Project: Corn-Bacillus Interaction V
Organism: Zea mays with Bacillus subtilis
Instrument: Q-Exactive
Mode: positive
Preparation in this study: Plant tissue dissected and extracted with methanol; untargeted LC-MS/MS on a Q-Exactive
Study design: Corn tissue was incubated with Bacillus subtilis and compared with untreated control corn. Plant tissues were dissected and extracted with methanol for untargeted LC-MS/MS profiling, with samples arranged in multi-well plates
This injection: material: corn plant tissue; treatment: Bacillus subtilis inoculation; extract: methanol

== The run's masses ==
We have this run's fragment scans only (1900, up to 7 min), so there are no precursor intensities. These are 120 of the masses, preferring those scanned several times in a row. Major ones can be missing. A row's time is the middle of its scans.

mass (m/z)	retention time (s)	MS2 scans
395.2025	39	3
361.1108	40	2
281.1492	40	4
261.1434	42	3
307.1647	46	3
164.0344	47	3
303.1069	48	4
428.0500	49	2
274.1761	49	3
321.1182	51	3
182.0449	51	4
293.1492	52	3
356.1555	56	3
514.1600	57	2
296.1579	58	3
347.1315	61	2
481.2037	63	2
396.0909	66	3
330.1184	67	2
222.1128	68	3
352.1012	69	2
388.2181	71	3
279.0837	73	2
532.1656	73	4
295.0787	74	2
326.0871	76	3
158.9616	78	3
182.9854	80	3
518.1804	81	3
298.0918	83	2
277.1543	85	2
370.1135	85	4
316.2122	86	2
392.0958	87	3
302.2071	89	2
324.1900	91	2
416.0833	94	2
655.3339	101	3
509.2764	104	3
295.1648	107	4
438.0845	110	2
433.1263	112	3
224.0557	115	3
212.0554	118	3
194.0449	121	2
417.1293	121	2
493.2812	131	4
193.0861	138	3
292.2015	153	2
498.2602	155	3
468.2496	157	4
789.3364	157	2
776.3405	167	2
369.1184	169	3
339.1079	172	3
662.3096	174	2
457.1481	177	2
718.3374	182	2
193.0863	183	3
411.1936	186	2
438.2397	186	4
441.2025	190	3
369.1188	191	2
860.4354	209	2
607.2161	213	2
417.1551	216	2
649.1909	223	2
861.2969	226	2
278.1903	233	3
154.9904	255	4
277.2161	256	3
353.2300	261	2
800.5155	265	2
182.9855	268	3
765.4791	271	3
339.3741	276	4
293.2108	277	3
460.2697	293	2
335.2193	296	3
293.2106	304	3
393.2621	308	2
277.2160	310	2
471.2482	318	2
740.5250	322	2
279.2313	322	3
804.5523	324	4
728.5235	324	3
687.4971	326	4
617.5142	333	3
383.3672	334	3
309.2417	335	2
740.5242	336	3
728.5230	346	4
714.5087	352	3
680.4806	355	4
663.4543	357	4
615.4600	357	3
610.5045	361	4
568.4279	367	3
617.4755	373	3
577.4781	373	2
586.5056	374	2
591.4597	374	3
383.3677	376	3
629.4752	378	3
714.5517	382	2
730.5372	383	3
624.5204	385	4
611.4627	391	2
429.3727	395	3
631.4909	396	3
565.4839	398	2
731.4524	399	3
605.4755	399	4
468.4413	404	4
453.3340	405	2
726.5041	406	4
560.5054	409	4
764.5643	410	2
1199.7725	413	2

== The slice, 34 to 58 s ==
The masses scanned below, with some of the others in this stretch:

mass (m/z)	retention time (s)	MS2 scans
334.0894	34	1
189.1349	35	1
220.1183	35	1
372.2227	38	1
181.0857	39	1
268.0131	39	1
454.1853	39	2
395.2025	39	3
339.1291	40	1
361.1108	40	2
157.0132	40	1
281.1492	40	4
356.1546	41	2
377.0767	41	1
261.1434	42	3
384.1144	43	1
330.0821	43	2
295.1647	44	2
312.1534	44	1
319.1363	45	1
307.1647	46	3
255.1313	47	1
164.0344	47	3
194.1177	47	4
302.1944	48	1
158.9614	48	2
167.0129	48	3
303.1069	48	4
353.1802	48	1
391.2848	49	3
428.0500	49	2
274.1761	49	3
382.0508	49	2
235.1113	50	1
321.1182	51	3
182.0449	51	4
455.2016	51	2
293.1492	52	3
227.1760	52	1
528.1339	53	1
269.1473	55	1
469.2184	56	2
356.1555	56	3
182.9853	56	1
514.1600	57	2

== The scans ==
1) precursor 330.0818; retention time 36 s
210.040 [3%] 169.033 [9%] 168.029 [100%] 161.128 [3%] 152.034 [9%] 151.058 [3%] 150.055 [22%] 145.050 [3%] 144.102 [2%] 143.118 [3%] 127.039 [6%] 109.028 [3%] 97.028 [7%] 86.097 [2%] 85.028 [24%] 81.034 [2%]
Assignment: Likely formula C13H15NO9 ([M+H]+, ion C13H16NO9+). (p = 0.82).
Annotated peaks:
85.028 C4H5O2+
97.028 C5H5O2+
127.039 C6H7O3+
150.055 C8H8NO2+ (C5H8O7 lost)
152.034 C7H6NO3+ (C6H10O6 lost)
168.029 C7H6NO4+ (C6H10O5 lost)

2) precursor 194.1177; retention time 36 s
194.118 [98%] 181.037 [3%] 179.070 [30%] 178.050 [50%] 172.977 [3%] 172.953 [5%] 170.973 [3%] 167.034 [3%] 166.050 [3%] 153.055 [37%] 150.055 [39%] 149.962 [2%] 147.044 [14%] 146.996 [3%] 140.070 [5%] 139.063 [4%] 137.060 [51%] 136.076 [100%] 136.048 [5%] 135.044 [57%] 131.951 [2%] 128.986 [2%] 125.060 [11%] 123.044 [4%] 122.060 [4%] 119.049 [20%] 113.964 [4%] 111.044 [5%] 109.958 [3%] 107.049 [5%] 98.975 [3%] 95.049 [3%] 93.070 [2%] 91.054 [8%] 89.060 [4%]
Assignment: The ion is C11H16NO2+. (p = 0.93).
Annotated peaks:
91.054 C7H7+ (C4H9NO2 lost)
107.049 C7H7O+ (C4H9NO lost)
111.044 C6H7O2+ (C5H9N lost)
119.049 C8H7O+ (C3H9NO lost)
122.060 C7H8NO+ (C4H8O lost)
125.060 C7H9O2+ (C4H7N lost)
135.044 C8H7O2+ (C3H9N lost)
136.076 C8H10NO+ (C3H6O lost)
137.060 C8H9O2+ (C3H7N lost)
140.070 C7H10NO2+ (C4H6 lost)
150.055 C8H8NO2+ (C3H8 lost)
194.118 C11H16NO2+ (precursor)

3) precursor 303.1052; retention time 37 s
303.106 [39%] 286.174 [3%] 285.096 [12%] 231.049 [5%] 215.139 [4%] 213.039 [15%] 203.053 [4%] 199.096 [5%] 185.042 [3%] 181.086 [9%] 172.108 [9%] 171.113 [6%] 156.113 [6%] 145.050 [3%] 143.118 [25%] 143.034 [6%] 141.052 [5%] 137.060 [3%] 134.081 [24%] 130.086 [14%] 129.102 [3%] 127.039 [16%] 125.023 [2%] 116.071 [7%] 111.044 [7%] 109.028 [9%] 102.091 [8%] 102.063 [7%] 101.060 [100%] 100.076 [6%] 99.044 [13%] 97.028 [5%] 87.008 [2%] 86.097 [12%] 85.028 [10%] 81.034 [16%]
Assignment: Mass differences fit H2O to 285.096. By mass alone: 172.108 C7H14N3O2+, 134.081 C5H12NO3+, 116.071 C5H10NO2+, 86.097 C5H12N+, 85.028 C4H5O2+, 81.034 C5H5O+. Tentative formulas, best first: C9H15N6O6+, score 0.13. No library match.

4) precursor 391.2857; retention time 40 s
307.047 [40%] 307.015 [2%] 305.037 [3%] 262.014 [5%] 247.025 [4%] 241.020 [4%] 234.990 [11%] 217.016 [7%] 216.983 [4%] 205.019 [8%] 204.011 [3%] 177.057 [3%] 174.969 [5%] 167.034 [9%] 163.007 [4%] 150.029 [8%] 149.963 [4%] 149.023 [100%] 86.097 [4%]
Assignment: Likely Dioctyl Phthalate, CCCCCCCCOC(=O)c1ccccc1C(=O)OCCCCCCCC or a close isomer (C24H38O4, [M+H]+). (p = 0.83). Class: Benzene and substituted derivatives.
Annotated peaks:
149.023 C8H5O3+
167.034 C8H7O4+

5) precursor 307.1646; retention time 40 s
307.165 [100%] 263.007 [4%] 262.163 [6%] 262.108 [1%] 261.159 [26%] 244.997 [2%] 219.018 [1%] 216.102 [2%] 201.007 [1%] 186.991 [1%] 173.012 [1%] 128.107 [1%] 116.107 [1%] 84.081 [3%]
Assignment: Tentative composition C16H23N2O4+. A better scan would help confirm this. (p = 0.63).
Annotated peaks:
84.081 C5H10N+
128.107 C7H14NO+ (C9H9NO3 lost)
216.102 C13H14NO2+ (C3H9NO2 lost)
261.159 C15H21N2O2+ (CH2O2 lost)
307.165 C16H23N2O4+ (precursor)

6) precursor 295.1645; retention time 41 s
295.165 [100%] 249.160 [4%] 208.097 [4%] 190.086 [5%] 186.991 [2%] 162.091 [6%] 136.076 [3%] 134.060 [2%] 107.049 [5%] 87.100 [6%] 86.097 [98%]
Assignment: Tentative composition C15H23N2O4+. (p = 0.64).
Candidates for C15H22N2O4 [M+H]+, with the chance of each:
H-Leu-Tyr-OH, CC(C)CC(N)C(=O)NC(Cc1ccc(O)cc1)C(=O)O (0.15)
Ile-Tyr, CCC(C)C(N)C(=O)NC(Cc1ccc(O)cc1)C(=O)O (0.05)
other (0.80)
Annotated peaks:
86.097 C5H12N+
107.049 C7H7O+ (C8H16N2O3 lost)
162.091 C10H12NO+ (C5H11NO3 lost)
190.086 C11H12NO2+ (C4H11NO2 lost)
295.165 C15H23N2O4+ (precursor)

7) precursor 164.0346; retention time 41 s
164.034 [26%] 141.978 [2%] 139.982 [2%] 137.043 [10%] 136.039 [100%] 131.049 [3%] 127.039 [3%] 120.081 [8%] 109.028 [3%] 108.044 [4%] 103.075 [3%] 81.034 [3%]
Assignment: The ion is C8H6NO3+. (p = 0.99).
Candidates for C8H5NO3 [M+H]+, with the chance of each:
6-hydroxy-1,3-benzoxazole-2-carbaldehyde, O=Cc1nc2ccc(O)cc2o1 (0.24)
5-hydroxy-1,3-benzoxazole-2-carbaldehyde, O=Cc1nc2cc(O)ccc2o1 (0.12)
other (0.64)
Annotated peaks:
136.039 C7H6NO2+ (CO lost)
164.034 C8H6NO3+ (precursor)

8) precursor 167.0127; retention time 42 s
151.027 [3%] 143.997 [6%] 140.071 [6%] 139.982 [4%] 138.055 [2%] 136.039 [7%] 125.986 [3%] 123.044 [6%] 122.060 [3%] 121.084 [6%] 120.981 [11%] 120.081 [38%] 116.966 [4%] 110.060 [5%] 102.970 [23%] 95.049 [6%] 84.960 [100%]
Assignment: Probably not a sample metabolite as such: calcium adduct ion, CaC5H7N2O2+. (p = 0.86)

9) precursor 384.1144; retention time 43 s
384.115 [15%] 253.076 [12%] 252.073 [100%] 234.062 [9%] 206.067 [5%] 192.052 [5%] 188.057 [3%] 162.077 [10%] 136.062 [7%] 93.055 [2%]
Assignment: [M+H]+ of S-N6-succinyladenosine (C14H17N5O8); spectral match. O=C(O)CC(Nc1ncnc2c1ncn2C1OC(CO)C(O)C1O)C(=O)O. Compound class: Purine nucleosides.
Annotated peaks:
136.062 C5H6N5+ protonated adenine
162.077 C7H8N5+
188.057 C8H6N5O+ (C6H12O7 lost)
192.052 C7H6N5O2+ (C7H12O6 lost)
252.073 C9H10N5O4+ (piece *n1cnc2c(NC(CC(=O)O)C(=O)O)ncnc21)
384.115 C14H18N5O8+ (precursor)

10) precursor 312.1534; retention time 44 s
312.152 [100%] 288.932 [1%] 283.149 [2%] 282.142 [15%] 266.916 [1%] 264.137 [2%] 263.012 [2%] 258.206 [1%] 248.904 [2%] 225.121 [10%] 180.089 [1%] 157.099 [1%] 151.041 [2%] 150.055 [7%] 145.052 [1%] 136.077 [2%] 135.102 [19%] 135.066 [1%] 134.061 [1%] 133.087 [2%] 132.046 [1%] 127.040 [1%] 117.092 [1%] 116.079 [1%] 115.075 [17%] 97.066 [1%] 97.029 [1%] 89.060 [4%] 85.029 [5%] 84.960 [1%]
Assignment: Mass differences fit CH2O to 282.142. By mass alone: 135.102 C6H15O3+, 89.060 C4H9O2+, 85.029 C4H5O2+. No formula scored well. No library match.

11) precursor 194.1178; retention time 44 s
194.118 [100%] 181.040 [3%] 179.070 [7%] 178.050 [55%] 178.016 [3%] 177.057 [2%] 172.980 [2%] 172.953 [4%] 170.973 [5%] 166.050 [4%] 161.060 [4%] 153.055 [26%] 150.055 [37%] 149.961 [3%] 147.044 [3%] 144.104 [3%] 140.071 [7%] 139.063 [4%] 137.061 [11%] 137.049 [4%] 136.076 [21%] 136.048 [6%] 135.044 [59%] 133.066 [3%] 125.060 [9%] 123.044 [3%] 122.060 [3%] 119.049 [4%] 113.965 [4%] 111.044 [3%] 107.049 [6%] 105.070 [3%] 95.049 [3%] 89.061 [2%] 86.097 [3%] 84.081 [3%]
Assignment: The ion is C11H16NO2+. (p = 0.98).
Annotated peaks:
84.081 C5H10N+ (C6H6O2 lost)
86.097 C5H12N+ (C6H4O2 lost)
95.049 C6H7O+ (C5H9NO lost)
105.070 C8H9+ (C3H7NO2 lost)
107.049 C7H7O+ (C4H9NO lost)
111.044 C6H7O2+ (C5H9N lost)
119.049 C8H7O+ (C3H9NO lost)
122.060 C7H8NO+ (C4H8O lost)
123.044 C7H7O2+ (C4H9N lost)
125.060 C7H9O2+ (C4H7N lost)
135.044 C8H7O2+ (C3H9N lost)
136.076 C8H10NO+ (C3H6O lost)
140.071 C7H10NO2+ (C4H6 lost)
150.055 C8H8NO2+ (C3H8 lost)
194.118 C11H16NO2+ (precursor)

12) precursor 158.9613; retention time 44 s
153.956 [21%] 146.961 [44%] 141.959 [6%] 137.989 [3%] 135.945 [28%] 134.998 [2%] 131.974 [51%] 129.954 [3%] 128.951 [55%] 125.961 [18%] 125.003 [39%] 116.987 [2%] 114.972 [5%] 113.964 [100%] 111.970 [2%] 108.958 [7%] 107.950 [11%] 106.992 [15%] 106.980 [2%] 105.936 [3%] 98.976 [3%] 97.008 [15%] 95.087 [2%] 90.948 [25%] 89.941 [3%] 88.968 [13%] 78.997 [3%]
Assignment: Reads as salt cluster ion. (p = 0.80)

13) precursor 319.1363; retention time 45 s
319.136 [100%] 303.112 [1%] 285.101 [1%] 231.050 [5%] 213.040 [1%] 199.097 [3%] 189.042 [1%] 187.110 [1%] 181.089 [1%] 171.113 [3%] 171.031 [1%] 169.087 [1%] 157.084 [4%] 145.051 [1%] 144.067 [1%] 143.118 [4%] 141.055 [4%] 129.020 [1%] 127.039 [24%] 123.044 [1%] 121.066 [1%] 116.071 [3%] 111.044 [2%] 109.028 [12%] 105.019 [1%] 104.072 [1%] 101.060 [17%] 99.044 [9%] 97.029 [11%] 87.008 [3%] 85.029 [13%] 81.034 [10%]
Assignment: Likely formula C12H24O8 ([M+Na]+, ion C12H24NaO8+). A better scan would help confirm this. (p = 0.81).
Annotated peaks:
81.034 C5H5O+
85.029 C4H5O2+
87.008 C3H3O3+
97.029 C5H5O2+
99.044 C5H7O2+
101.060 C5H9O2+
105.019 C3H5O4+
109.028 C6H5O2+
111.044 C6H7O2+
123.044 C7H7O2+
127.039 C6H7O3+
141.055 C7H9O3+
157.084 C6H14NaO3+ (C6H10O5 lost)
199.097 C10H15O4+
319.136 C12H24NaO8+ (precursor)

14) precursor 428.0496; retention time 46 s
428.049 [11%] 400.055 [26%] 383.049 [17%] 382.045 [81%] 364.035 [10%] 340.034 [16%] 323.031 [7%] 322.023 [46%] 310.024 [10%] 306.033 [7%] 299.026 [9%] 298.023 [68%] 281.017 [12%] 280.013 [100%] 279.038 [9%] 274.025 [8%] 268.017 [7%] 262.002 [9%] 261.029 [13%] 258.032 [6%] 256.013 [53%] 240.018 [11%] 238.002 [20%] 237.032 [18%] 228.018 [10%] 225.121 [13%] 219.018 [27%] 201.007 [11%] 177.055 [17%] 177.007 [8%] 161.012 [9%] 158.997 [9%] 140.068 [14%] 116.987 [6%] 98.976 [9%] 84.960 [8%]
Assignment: Reads as metal adduct ion. (p = 0.63)

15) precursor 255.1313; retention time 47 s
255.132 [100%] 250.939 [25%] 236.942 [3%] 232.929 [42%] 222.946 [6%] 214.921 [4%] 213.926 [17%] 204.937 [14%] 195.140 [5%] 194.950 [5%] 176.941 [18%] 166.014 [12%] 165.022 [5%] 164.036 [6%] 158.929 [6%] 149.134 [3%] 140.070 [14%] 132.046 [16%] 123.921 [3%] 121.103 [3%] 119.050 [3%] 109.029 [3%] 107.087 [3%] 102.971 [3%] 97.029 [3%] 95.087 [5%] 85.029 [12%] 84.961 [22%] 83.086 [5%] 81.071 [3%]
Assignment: Tentative composition C10H20N2NaO4+. Another ion of the same compound would help confirm this. Much of the strong signal is not assigned to this ion.

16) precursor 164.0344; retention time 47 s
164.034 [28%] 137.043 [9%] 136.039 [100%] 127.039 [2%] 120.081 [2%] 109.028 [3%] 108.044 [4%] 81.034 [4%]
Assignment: The ion is C8H6NO3+. (p = 0.99).
Candidates for C8H5NO3 [M+H]+, with the chance of each:
6-hydroxy-1,3-benzoxazole-2-carbaldehyde, O=Cc1nc2ccc(O)cc2o1 (0.24)
5-hydroxy-1,3-benzoxazole-2-carbaldehyde, O=Cc1nc2cc(O)ccc2o1 (0.12)
other (0.64)
Annotated peaks:
136.039 C7H6NO2+ (CO lost)
164.034 C8H6NO3+ (precursor)

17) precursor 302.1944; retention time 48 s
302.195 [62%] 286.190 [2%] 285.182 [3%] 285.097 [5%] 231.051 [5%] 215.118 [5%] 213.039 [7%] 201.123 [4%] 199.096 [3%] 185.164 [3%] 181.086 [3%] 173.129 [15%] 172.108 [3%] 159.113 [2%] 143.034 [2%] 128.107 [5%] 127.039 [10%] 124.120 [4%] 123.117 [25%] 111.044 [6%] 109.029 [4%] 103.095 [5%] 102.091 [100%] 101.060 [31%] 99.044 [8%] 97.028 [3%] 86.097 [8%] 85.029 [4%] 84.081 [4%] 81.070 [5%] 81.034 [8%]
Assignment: By mass alone: 123.117 C9H15+, 86.097 C5H12N+, 81.070 C6H9+, 81.034 C5H5O+. No formula scored well. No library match.

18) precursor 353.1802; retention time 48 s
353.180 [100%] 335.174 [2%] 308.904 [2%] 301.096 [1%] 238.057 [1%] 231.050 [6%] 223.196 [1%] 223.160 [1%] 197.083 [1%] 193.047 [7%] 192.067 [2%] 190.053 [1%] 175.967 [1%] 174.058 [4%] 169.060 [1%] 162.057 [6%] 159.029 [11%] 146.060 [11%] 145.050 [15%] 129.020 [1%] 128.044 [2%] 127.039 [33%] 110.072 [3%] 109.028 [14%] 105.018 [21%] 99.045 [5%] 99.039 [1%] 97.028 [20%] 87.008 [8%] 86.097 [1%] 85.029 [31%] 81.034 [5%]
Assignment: Likely formula C14H26N4O5 ([M+Na]+, ion C14H26N4NaO5+). Another ion of the same compound would help confirm this. (p = 0.80).
Annotated peaks:
81.034 C5H5O+
85.029 C4H5O2+
87.008 C3H3O3+
97.028 C5H5O2+
105.018 C3H5O4+
109.028 C6H5O2+
127.039 C6H7O3+
145.050 C6H9O4+
146.060 C9H8NO+
159.029 C6H7O5+ (C8H19N4Na lost)
192.067 C10H10NO3+
193.047 C8H10NaO4+ (C6H16N4O lost)
353.180 C14H26N4NaO5+ (precursor)

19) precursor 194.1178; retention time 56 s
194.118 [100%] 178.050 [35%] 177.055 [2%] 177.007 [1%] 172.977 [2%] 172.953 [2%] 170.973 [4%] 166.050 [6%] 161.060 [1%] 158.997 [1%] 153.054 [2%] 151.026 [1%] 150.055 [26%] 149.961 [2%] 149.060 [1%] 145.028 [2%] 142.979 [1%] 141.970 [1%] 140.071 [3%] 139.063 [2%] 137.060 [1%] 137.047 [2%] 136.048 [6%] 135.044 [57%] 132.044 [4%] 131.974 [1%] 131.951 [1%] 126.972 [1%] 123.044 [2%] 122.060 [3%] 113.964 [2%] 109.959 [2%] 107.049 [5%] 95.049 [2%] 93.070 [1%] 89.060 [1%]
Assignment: The ion is C11H16NO2+. (p = 0.98).
Annotated peaks:
107.049 C7H7O+ (C4H9NO lost)
122.060 C7H8NO+ (C4H8O lost)
132.044 C8H6NO+
135.044 C8H7O2+ (C3H9N lost)
140.071 C7H10NO2+ (C4H6 lost)
150.055 C8H8NO2+ (C3H8 lost)
194.118 C11H16NO2+ (precursor)

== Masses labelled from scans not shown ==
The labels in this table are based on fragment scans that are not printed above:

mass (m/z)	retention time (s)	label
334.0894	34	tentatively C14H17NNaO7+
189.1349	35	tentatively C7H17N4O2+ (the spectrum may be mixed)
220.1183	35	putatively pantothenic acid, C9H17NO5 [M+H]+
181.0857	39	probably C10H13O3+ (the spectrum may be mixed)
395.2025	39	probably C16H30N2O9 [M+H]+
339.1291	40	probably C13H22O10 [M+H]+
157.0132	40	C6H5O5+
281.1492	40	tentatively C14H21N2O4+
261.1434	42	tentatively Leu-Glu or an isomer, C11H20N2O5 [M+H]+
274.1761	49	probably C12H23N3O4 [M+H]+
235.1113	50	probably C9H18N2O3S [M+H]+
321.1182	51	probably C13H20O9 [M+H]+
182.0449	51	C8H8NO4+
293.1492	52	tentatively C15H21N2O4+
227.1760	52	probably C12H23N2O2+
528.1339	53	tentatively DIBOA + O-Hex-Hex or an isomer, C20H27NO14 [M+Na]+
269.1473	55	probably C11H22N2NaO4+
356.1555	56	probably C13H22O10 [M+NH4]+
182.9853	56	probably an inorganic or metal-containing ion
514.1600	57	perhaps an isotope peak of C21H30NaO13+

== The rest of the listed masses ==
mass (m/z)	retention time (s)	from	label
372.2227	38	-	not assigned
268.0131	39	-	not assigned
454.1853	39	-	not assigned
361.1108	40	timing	probably [M+Na]+ of the molecule that gives 339.1291 (C13H22O10)
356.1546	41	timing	probably [M+NH4]+ of the molecule that gives 339.1291 (C13H22O10)
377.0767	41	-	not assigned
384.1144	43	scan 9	putatively S-N6-succinyladenosine, C14H17N5O8 [M+H]+
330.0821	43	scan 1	probably C13H15NO9 [M+H]+
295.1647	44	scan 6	tentatively C15H23N2O4+
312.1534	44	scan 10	not assigned
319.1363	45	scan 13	probably C12H24O8 [M+Na]+
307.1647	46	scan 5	tentatively C16H23N2O4+
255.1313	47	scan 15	tentatively C10H20N2NaO4+ (the spectrum may be mixed)
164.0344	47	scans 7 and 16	C8H6NO3+
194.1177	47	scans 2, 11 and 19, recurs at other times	C11H16NO2+ (perhaps background, or a peak's tail)
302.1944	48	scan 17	not assigned
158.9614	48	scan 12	probably a salt cluster ion
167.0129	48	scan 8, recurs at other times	probably a calcium adduct ion (perhaps background, or a peak's tail)
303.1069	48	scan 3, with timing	probably [M+H-H2O]+ of the molecule that gives 321.1182 (C13H20O9)
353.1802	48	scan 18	probably C14H26N4O5 [M+Na]+
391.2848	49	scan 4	likely Dioctyl Phthalate or an isomer, C24H38O4 [M+H]+, usually a lab contaminant
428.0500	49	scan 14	probably a metal adduct ion
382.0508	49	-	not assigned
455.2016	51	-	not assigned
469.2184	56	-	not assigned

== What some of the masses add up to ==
- At 40 s, 3 masses probably come from one molecule, C13H22O10: 339.1291 [M+H]+, 361.1108 [M+Na]+ and 356.1546 [M+NH4]+.
- At 51 s, 2 masses probably come from one molecule, C13H20O9: 321.1182 [M+H]+ and 303.1069 [M+H-H2O]+.